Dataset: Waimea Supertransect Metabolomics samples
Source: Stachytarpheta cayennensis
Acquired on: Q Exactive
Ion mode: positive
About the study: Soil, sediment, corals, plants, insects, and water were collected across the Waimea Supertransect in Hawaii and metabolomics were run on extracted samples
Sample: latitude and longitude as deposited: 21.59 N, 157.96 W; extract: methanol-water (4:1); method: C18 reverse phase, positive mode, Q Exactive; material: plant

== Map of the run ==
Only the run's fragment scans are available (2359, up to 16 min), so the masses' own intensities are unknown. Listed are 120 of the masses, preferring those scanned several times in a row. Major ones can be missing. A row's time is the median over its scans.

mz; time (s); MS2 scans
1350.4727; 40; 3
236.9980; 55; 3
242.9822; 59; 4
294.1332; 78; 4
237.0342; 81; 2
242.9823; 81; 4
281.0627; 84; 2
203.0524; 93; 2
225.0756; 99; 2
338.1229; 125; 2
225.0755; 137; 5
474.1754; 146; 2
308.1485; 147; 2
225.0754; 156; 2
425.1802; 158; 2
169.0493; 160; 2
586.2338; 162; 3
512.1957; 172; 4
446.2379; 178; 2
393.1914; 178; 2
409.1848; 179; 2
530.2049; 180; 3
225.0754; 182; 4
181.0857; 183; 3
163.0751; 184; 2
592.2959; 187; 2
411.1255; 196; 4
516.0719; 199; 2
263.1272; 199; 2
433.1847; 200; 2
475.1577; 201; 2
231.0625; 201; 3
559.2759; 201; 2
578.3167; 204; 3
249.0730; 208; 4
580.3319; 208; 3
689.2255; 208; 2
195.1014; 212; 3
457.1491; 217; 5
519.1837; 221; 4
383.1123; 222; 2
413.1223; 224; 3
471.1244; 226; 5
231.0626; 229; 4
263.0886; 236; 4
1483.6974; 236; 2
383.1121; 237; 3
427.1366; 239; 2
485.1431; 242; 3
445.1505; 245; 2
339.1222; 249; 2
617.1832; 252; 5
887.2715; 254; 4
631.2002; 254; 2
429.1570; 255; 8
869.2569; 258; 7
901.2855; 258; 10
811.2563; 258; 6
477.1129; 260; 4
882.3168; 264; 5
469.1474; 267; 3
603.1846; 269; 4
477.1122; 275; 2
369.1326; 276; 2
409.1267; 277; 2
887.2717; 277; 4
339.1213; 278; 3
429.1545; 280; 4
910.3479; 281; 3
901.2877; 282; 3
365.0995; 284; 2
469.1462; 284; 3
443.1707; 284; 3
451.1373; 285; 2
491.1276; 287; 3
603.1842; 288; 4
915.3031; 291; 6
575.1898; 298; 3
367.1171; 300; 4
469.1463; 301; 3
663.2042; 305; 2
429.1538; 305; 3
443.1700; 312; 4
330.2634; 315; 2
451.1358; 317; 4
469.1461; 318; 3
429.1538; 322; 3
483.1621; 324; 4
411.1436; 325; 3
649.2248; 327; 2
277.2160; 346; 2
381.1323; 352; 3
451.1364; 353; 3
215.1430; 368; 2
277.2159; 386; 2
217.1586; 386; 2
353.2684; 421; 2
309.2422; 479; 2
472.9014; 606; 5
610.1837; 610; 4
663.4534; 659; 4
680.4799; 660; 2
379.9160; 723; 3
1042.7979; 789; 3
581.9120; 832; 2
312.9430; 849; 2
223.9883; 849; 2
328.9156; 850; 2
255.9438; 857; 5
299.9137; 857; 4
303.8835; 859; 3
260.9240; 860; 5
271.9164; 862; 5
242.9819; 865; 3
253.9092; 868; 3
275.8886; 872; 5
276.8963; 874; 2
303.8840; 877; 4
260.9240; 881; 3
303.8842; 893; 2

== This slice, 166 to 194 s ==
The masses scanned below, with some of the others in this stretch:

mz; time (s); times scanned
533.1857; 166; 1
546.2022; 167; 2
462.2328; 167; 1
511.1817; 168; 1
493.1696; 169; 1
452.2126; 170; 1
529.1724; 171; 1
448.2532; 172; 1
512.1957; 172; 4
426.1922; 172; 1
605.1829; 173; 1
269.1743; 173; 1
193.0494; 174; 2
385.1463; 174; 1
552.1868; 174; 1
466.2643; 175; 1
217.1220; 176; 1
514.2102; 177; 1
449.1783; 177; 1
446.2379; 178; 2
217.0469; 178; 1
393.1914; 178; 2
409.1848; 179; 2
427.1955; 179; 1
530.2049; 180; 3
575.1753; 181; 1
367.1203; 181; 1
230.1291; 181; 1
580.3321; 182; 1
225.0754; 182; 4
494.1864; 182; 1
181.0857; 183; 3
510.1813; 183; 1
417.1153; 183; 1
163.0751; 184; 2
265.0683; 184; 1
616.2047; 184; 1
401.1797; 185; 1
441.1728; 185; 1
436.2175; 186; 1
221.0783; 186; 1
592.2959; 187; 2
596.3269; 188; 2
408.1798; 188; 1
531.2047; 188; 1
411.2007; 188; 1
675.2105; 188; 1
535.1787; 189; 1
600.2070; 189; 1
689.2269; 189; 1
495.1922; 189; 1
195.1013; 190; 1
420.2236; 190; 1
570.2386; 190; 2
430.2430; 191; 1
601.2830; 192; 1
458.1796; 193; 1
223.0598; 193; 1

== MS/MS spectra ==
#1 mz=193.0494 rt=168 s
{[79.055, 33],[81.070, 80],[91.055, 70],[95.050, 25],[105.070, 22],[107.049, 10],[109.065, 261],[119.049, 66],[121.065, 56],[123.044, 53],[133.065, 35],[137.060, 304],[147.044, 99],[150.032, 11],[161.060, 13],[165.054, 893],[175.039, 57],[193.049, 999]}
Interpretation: Ion formula C10H9O4+; adduct and structure open. May be an in-source fragment.
Assigned peaks: 91.055: C7H7+; 109.065: C7H9O+; 119.049: C8H7O+; 121.065: C8H9O+; 123.044: C7H7O2+; 137.060: C8H9O2+; 147.044: C9H7O2+; 165.054: C9H9O3+; 175.039: C10H7O3+; 193.049: precursor

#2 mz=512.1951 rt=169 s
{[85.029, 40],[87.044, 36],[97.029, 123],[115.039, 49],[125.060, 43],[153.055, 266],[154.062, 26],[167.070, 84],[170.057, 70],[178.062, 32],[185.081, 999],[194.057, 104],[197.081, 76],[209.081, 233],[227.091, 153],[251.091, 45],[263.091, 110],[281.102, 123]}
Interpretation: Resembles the [M+NH4]+ spectrum of 2-[(3,4,5-trihydroxyoxan-2-yl)oxymethyl]-6-(3,4,5-trimethoxyphenoxy)oxane-3,4,5-triol (COc1cc(OC2OC(COC3OCC(O)C(O)C3O)C(O)C(O)C2O)cc(OC)c1OC, m/z 496.2025); the precursor differs by +O. Formula C20H30O14, [M+NH4]+. Suggests an extra oxygen (hydroxylated or oxidized form). Treat the relationship as a lead only.
Assigned peaks: 85.029: C4H5O2+; 87.044: C4H7O2+; 97.029: C5H5O2+; 115.039: C5H7O3+; 125.060: C7H9O2+; 153.055: C8H9O3+; 167.070: C9H11O3+; 185.081: C9H13O4+; 194.057: C10H10O4+•; 197.081: C10H13O4+; 209.081: C11H13O4+; 227.091: C11H15O5+; 251.091: C13H15O5+; 263.091: C14H15O5+; 281.102: C14H17O6+

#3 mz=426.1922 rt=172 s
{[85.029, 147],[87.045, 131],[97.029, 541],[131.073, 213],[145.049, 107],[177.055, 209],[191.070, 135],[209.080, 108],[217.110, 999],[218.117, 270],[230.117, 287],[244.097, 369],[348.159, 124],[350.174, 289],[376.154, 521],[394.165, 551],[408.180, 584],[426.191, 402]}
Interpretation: Ion C24H28NO6+, likely [M+H]+ of C24H27NO6; structure open.
Assigned peaks: 85.029: C4H5O2+; 87.045: C4H7O2+; 97.029: C5H5O2+; 131.073: C9H9N+•; 145.049: C6H9O4+; 177.055: C10H9O3+; 191.070: C11H11O3+; 217.110: C13H15NO2+•; 218.117: C13H16NO2+; 230.117: C14H16NO2+; 244.097: C14H14NO3+; 348.159: C22H22NO3+; 350.174: C22H24NO3+; 376.154: C23H22NO4+; 394.165: C23H24NO5+; 408.180: C24H26NO5+; 426.191: precursor

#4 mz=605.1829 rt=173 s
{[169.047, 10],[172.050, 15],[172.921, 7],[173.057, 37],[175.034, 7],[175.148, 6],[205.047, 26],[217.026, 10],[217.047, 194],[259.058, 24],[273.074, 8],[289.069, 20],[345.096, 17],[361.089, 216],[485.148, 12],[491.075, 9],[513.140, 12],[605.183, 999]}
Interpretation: Ion C27H34NaO14+, likely [M+Na]+ of C27H34O14; structure open.
Assigned peaks: 169.047: C6H10NaO4+; 173.057: C9H10NaO2+; 205.047: C9H10NaO4+; 217.047: C10H10NaO4+; 259.058: C12H12NaO5+; 289.069: C13H14NaO6+; 361.089: C16H18NaO8+; 513.140: C26H25O11+; 605.183: precursor

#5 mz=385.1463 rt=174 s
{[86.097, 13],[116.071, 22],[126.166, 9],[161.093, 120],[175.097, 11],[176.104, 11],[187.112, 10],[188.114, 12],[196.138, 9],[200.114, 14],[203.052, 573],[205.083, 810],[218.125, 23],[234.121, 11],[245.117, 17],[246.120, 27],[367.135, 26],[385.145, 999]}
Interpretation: [M+Na]+ of C16H26O9; probably CC1=C(COC2OC(CO)C(O)C(O)C2O)C(C(CO)C(=O)O)CC1 or a near isomer.
Assigned peaks: 161.093: C9H14NaO+; 203.052: C6H12NaO6+; 205.083: C10H14NaO3+; 385.145: precursor

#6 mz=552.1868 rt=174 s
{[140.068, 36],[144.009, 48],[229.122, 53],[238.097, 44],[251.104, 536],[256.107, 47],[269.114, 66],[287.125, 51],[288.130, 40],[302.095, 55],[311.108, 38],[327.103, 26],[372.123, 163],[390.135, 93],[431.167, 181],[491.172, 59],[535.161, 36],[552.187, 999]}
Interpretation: Ion C24H35NNaO10S+, likely [M+Na]+ of C24H35NO10S; structure open. Another ion of the same compound would help confirm this.
Assigned peaks: 140.068: C5H11NNaO2+; 144.009: C3H7NNaO2S+; 229.122: C15H17O2+; 251.104: C15H16NaO2+; 269.114: C15H18NaO3+; 287.125: C15H20NaO4+; 302.095: C15H19NaO3S+•; 311.108: C17H20NaO2S+; 327.103: C17H20NaO3S+; 372.123: C18H23NNaO4S+; 390.135: C18H25NNaO5S+; 431.167: C21H28NaO8+; 491.172: C23H32NaO8S+; 535.161: C24H32NaO10S+; 552.187: precursor

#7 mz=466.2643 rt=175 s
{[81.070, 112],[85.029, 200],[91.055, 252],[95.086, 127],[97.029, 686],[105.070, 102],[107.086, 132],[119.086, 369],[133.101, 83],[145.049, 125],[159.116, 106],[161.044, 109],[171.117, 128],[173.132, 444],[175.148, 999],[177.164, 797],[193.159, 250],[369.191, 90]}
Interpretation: Ion formula probably C21H40NO10+.
Assigned peaks: 81.070: C6H9+; 85.029: C4H5O2+; 91.055: C7H7+; 95.086: C7H11+; 97.029: C5H5O2+; 105.070: C8H9+; 107.086: C8H11+; 119.086: C9H11+; 133.101: C10H13+; 145.049: C6H9O4+; 159.116: C12H15+; 161.044: C6H9O5+; 171.117: C13H15+; 173.132: C13H17+; 175.148: C13H19+; 177.164: C13H21+; 193.159: C13H21O+; 369.191: C19H29O7+

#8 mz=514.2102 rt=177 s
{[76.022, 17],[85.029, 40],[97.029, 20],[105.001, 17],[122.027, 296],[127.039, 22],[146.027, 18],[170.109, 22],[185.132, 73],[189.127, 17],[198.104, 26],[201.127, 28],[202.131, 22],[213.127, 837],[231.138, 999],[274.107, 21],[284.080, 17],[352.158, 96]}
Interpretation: Ion C24H36NO9S+, likely [M+H]+ of C24H35NO9S; structure open.
Assigned peaks: 85.029: C4H5O2+; 122.027: C3H8NO2S+; 185.132: C14H17+; 213.127: C15H17O+; 231.138: C15H19O2+; 352.158: C18H26NO4S+

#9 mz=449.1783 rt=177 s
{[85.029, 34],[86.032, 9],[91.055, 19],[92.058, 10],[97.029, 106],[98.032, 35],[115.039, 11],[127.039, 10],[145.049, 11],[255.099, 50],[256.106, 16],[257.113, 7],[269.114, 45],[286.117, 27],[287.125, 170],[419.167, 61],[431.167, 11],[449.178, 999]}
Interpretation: Ion formula probably C21H30NaO9+.
Assigned peaks: 85.029: C4H5O2+; 91.055: C7H7+; 97.029: C5H5O2+; 115.039: C5H7O3+; 127.039: C6H7O3+; 145.049: C6H9O4+; 255.099: C14H16NaO3+; 269.114: C15H18NaO3+; 286.117: C15H19NaO4+•; 287.125: C15H20NaO4+; 419.167: C20H28NaO8+; 431.167: C21H28NaO8+; 449.178: precursor

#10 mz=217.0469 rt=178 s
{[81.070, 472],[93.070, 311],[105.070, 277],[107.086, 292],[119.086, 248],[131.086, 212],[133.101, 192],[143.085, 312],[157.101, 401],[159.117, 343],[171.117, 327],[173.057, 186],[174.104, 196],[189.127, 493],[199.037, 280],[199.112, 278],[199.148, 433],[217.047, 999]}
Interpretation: Ion C10H10NaO4+, likely [M+Na]+ of C10H10O4; structure open. Some main peaks are unassigned, so the spectrum may be mixed.

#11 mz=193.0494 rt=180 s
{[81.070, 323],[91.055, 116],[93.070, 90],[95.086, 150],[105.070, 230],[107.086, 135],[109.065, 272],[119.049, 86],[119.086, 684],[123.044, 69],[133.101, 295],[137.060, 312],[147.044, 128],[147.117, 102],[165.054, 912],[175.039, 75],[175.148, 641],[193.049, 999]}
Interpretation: Ion formula C10H9O4+; adduct and structure open. May be an in-source fragment.

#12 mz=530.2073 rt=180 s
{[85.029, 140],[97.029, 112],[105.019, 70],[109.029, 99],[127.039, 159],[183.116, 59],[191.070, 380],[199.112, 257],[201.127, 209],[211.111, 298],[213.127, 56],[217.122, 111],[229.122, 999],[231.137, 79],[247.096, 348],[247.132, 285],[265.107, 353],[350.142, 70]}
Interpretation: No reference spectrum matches. No confident formula. Fragments with one fitting formula: 127.039 C6H7O3+, 109.029 C6H5O2+, 105.019 C3H5O4+, 97.029 C5H5O2+, 85.029 C4H5O2+.

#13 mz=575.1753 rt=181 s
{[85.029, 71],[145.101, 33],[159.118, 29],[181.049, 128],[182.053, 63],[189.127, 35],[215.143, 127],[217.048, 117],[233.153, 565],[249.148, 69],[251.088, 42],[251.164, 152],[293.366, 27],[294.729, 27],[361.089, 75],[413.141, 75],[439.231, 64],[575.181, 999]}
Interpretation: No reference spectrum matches. No confident formula. Fragments with one fitting formula: 145.101 C11H13+, 85.029 C4H5O2+.

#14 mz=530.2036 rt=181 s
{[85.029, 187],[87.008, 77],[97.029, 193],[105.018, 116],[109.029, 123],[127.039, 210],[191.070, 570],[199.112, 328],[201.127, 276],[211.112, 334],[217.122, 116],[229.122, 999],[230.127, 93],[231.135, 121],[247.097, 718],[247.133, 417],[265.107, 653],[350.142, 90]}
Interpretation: Ion formula probably C24H36NO10S+. This scan alone may not settle the call.
Assigned peaks: 85.029: C4H5O2+; 87.008: C3H3O3+; 97.029: C5H5O2+; 105.018: C3H5O4+; 109.029: C6H5O2+; 127.039: C6H7O3+; 191.070: C11H11O3+; 199.112: C14H15O+; 201.127: C14H17O+; 211.112: C15H15O+; 217.122: C14H17O2+; 229.122: C15H17O2+; 247.097: C14H15O4+; 247.133: C15H19O3+; 265.107: C14H17O5+; 350.142: C18H24NO4S+

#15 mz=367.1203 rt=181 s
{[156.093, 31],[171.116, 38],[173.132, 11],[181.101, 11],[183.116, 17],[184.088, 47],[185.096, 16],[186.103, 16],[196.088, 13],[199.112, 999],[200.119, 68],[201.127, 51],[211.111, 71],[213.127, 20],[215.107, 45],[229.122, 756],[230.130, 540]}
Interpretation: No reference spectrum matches. Tentative formulas, best first: C20H20N2O3P+ 0.16; C18H23O6S+ 0.15.

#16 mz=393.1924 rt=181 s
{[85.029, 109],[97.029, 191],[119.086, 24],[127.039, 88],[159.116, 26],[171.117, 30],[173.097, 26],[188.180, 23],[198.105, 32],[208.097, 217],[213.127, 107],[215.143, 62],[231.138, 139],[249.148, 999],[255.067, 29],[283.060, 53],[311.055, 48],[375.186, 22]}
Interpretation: Ion formula probably C21H29O7+.
Assigned peaks: 85.029: C4H5O2+; 97.029: C5H5O2+; 127.039: C6H7O3+; 213.127: C15H17O+; 215.143: C15H19O+; 231.138: C15H19O2+; 249.148: C15H21O3+
Candidates for C21H30O8 [M+H-H2O]+, with the chance of each: Pteroside D, Cc1cc2c(c(C)c1CCOC1OC(CO)C(O)C(O)C1O)C(=O)C(C)(C)C2O 6%; Pteroside A, Cc1cc2c(c(C)c1CCOC1OC(CO)C(O)C(O)C1O)C(=O)C(C)(CO)C2 4%; Onitin 2'-O-glucoside, Cc1c(O)c2c(c(C)c1CCOC1OC(CO)C(O)C(O)C1O)C(=O)C(C)(C)C2 3%; none of these 87%

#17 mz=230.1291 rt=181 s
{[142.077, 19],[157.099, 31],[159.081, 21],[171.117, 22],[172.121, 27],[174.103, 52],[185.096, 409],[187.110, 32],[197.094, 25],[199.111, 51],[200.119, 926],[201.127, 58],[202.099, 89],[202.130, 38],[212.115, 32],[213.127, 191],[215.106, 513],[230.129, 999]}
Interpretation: Ion C13H16N3O+, likely [M+H]+ of C13H15N3O; structure open.

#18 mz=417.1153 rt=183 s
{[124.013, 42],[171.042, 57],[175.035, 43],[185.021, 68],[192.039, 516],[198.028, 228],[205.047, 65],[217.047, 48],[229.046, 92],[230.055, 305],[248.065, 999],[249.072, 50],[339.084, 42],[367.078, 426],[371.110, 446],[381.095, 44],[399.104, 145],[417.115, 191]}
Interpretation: Ion C19H22NaO9+, likely [M+Na]+ of C19H22O9; structure open.
Assigned peaks: 171.042: C9H8NaO2+; 185.021: C9H6NaO3+; 192.039: C8H9NaO4+•; 198.028: C10H7NaO3+•; 205.047: C9H10NaO4+; 217.047: C10H10NaO4+; 230.055: C11H11NaO4+•; 248.065: C11H13NaO5+•; 339.084: C17H16NaO6+; 371.110: C18H20NaO7+; 399.104: C19H20NaO8+; 417.115: precursor

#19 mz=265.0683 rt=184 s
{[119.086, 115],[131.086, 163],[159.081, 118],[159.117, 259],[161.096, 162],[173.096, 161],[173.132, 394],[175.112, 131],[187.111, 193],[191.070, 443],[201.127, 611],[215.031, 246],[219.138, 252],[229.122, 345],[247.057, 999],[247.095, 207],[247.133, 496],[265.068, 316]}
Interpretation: Ion formula C11H14NaO6+; adduct and structure open. This scan alone may not settle the call. Some main peaks are unassigned, so the spectrum may be mixed.

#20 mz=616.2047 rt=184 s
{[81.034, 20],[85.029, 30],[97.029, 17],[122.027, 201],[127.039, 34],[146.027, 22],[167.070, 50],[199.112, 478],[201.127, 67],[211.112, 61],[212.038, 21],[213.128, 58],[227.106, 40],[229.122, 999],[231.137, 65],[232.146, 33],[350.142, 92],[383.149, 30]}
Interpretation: Ion C27H38NO13S+, likely [M+H]+ of C27H37NO13S; structure open.
Assigned peaks: 122.027: C3H8NO2S+; 167.070: C9H11O3+; 199.112: C14H15O+; 201.127: C14H17O+; 211.112: C15H15O+; 213.128: C15H17O+; 227.106: C15H15O2+; 229.122: C15H17O2+; 231.137: C15H19O2+; 350.142: C18H24NO4S+

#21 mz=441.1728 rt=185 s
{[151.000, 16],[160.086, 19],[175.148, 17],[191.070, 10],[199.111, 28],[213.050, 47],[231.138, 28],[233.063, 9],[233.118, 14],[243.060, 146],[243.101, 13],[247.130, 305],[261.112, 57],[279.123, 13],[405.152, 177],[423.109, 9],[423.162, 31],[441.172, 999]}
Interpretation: Ion formula probably C19H30NaO10+.
Assigned peaks: 151.000: C5H4NaO4+; 175.148: C13H19+; 231.138: C15H19O2+; 233.118: C14H17O3+; 247.130: C13H20NaO3+; 279.123: C15H19O5+; 423.162: C19H28NaO9+; 441.172: precursor
Candidates for C19H30O10 [M+Na]+, with the chance of each: O=C(O)CCCCCCCCC1OC(O)CC1C1(O)C(=O)OC2C(O)COC21O 23%; none of these 77%

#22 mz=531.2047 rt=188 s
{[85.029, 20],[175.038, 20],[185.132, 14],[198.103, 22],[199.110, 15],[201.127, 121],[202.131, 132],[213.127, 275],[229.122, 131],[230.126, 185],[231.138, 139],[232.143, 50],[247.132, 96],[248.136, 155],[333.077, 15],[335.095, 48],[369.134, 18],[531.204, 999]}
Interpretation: Ion C22H36NaO13+, likely [M+Na]+ of C22H36O13; structure open. This scan alone may not settle the call.
Assigned peaks: 85.029: C4H5O2+; 175.038: C10H7O3+; 185.132: C14H17+; 199.110: C12H16NaO+; 201.127: C14H17O+; 213.127: C15H17O+; 229.122: C15H17O2+; 231.138: C15H19O2+; 247.132: C15H19O3+; 335.095: C11H20NaO10+; 531.204: precursor

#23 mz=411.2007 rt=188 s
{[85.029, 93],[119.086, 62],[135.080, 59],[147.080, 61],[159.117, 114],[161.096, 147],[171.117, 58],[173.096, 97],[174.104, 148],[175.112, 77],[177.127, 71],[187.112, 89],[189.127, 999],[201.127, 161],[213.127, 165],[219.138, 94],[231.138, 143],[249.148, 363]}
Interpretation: Ion C21H31O8+, likely [M+H]+ of C21H30O8; structure open.
Assigned peaks: 85.029: C4H5O2+; 119.086: C9H11+; 135.080: C9H11O+; 147.080: C10H11O+; 159.117: C12H15+; 161.096: C11H13O+; 171.117: C13H15+; 173.096: C12H13O+; 174.104: C12H14O+•; 175.112: C12H15O+; 177.127: C12H17O+; 187.112: C13H15O+; 189.127: C13H17O+; 201.127: C14H17O+; 213.127: C15H17O+; 219.138: C14H19O2+; 231.138: C15H19O2+; 249.148: C15H21O3+

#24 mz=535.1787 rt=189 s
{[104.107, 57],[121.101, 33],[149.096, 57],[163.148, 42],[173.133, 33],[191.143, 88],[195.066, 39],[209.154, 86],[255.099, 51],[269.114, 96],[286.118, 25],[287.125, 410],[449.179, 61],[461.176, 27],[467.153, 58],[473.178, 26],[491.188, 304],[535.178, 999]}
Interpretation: Ion C24H32NaO12+, likely [M+Na]+ of C24H32O12; structure open.
Assigned peaks: 121.101: C9H13+; 149.096: C10H13O+; 163.148: C12H19+; 173.133: C13H17+; 191.143: C13H19O+; 195.066: C10H11O4+; 209.154: C13H21O2+; 255.099: C14H16NaO3+; 269.114: C15H18NaO3+; 287.125: C15H20NaO4+; 449.179: C21H30NaO9+; 467.153: C20H28NaO11+; 473.178: C23H30NaO9+; 491.188: C23H32NaO10+; 535.178: precursor

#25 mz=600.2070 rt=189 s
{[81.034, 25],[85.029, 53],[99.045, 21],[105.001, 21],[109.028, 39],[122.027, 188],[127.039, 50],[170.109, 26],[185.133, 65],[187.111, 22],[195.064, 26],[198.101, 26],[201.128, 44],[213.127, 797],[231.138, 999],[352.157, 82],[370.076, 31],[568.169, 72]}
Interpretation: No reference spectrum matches. No confident formula. Fragments with one fitting formula: 127.039 C6H7O3+, 85.029 C4H5O2+.

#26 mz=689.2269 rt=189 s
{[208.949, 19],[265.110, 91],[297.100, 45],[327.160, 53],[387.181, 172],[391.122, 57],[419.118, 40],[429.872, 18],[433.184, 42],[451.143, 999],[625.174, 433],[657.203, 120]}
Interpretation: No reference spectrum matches. Tentative formulas, best first: C24H42N4O17P+ 0.08. Losses from the precursor: CH4O to 657.203.

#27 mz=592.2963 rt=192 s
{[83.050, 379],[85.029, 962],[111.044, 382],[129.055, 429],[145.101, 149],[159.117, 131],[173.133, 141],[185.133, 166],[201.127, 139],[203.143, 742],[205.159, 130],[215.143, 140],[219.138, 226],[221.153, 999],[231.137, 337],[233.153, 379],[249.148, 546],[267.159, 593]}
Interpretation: Ion C27H46NO13+, likely [M+NH4]+ of C27H42O13; structure open.
Assigned peaks: 83.050: C5H7O+; 85.029: C4H5O2+; 111.044: C6H7O2+; 129.055: C6H9O3+; 145.101: C11H13+; 159.117: C12H15+; 173.133: C13H17+; 185.133: C14H17+; 201.127: C14H17O+; 203.143: C14H19O+; 205.159: C14H21O+; 215.143: C15H19O+; 219.138: C14H19O2+; 221.153: C14H21O2+; 231.137: C15H19O2+; 233.153: C15H21O2+; 249.148: C15H21O3+; 267.159: C15H23O4+

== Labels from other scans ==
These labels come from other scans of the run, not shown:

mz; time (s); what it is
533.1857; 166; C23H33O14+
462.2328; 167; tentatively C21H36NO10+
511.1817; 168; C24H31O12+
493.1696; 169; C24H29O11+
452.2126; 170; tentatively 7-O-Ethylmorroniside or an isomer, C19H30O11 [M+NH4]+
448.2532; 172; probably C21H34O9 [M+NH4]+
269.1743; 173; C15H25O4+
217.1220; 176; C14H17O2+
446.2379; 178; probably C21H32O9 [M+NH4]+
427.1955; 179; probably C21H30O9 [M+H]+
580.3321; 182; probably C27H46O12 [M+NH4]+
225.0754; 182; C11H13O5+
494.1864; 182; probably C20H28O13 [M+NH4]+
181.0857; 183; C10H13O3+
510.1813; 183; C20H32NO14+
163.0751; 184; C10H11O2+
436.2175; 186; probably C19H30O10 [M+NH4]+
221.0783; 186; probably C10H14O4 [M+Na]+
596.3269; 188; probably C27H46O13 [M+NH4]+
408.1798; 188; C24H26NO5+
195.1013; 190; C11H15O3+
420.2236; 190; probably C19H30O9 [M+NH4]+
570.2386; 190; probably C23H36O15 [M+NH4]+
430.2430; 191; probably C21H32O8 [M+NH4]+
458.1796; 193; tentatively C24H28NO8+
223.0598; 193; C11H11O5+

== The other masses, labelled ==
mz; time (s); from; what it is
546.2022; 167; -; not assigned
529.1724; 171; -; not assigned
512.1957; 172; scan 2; probably C20H30O14 [M+NH4]+
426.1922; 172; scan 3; probably C24H27NO6 [M+H]+
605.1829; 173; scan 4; probably C27H34O14 [M+Na]+
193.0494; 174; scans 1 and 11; C10H9O4+
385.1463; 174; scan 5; likely CC1=C(COC2OC(CO)C(O)C(O)C2O)C(C(CO)C(=O)O)CC1 or an isomer, C16H26O9 [M+Na]+
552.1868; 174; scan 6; probably C24H35NO10S [M+Na]+
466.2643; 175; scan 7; tentatively C21H40NO10+
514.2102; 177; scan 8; probably C24H35NO9S [M+H]+
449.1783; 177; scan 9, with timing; probably [M+Na]+ of the molecule that gives 427.1955 (C21H30O9)
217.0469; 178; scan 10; probably C10H10O4 [M+Na]+ (the spectrum may be mixed)
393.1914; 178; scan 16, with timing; probably [M+H-2H2O]+ of the molecule that gives 446.2379 (C21H32O9)
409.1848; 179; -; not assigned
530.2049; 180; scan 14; tentatively C24H36NO10S+
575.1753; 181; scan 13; not assigned
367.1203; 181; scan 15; not assigned
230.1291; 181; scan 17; probably C13H15N3O [M+H]+
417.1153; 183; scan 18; probably C19H22O9 [M+Na]+
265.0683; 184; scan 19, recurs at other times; probably C11H14NaO6+ (the spectrum may be mixed) (perhaps background, or a peak's tail)
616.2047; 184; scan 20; probably C27H37NO13S [M+H]+
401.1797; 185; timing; probably [M+H-H2O]+ of the molecule that gives 436.2175 (C19H30O10)
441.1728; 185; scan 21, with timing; probably [M+Na]+ of the molecule that gives 436.2175 (C19H30O10)
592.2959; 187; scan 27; probably C27H42O13 [M+NH4]+
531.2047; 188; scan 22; probably C22H36O13 [M+Na]+
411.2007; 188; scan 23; probably C21H30O8 [M+H]+
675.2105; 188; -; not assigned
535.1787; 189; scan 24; probably C24H32O12 [M+Na]+
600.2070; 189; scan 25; not assigned
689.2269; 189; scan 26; not assigned
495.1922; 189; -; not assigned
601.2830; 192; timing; probably [M+Na]+ of the molecule that gives 596.3269 (C27H46O13)

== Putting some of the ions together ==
- At 178 s, 2 masses probably come from one molecule, C21H32O9: 446.2379 [M+NH4]+ and 393.1914 [M+H-2H2O]+.
- At 179 s, 2 masses probably come from one molecule, C21H30O9: 427.1955 [M+H]+ and 449.1783 [M+Na]+.
- At 186 s, 3 masses probably come from one molecule, C19H30O10: 436.2175 [M+NH4]+, 441.1728 [M+Na]+ and 401.1797 [M+H-H2O]+.
- At 188 s, 2 masses probably come from one molecule, C27H46O13: 596.3269 [M+NH4]+ and 601.2830 [M+Na]+.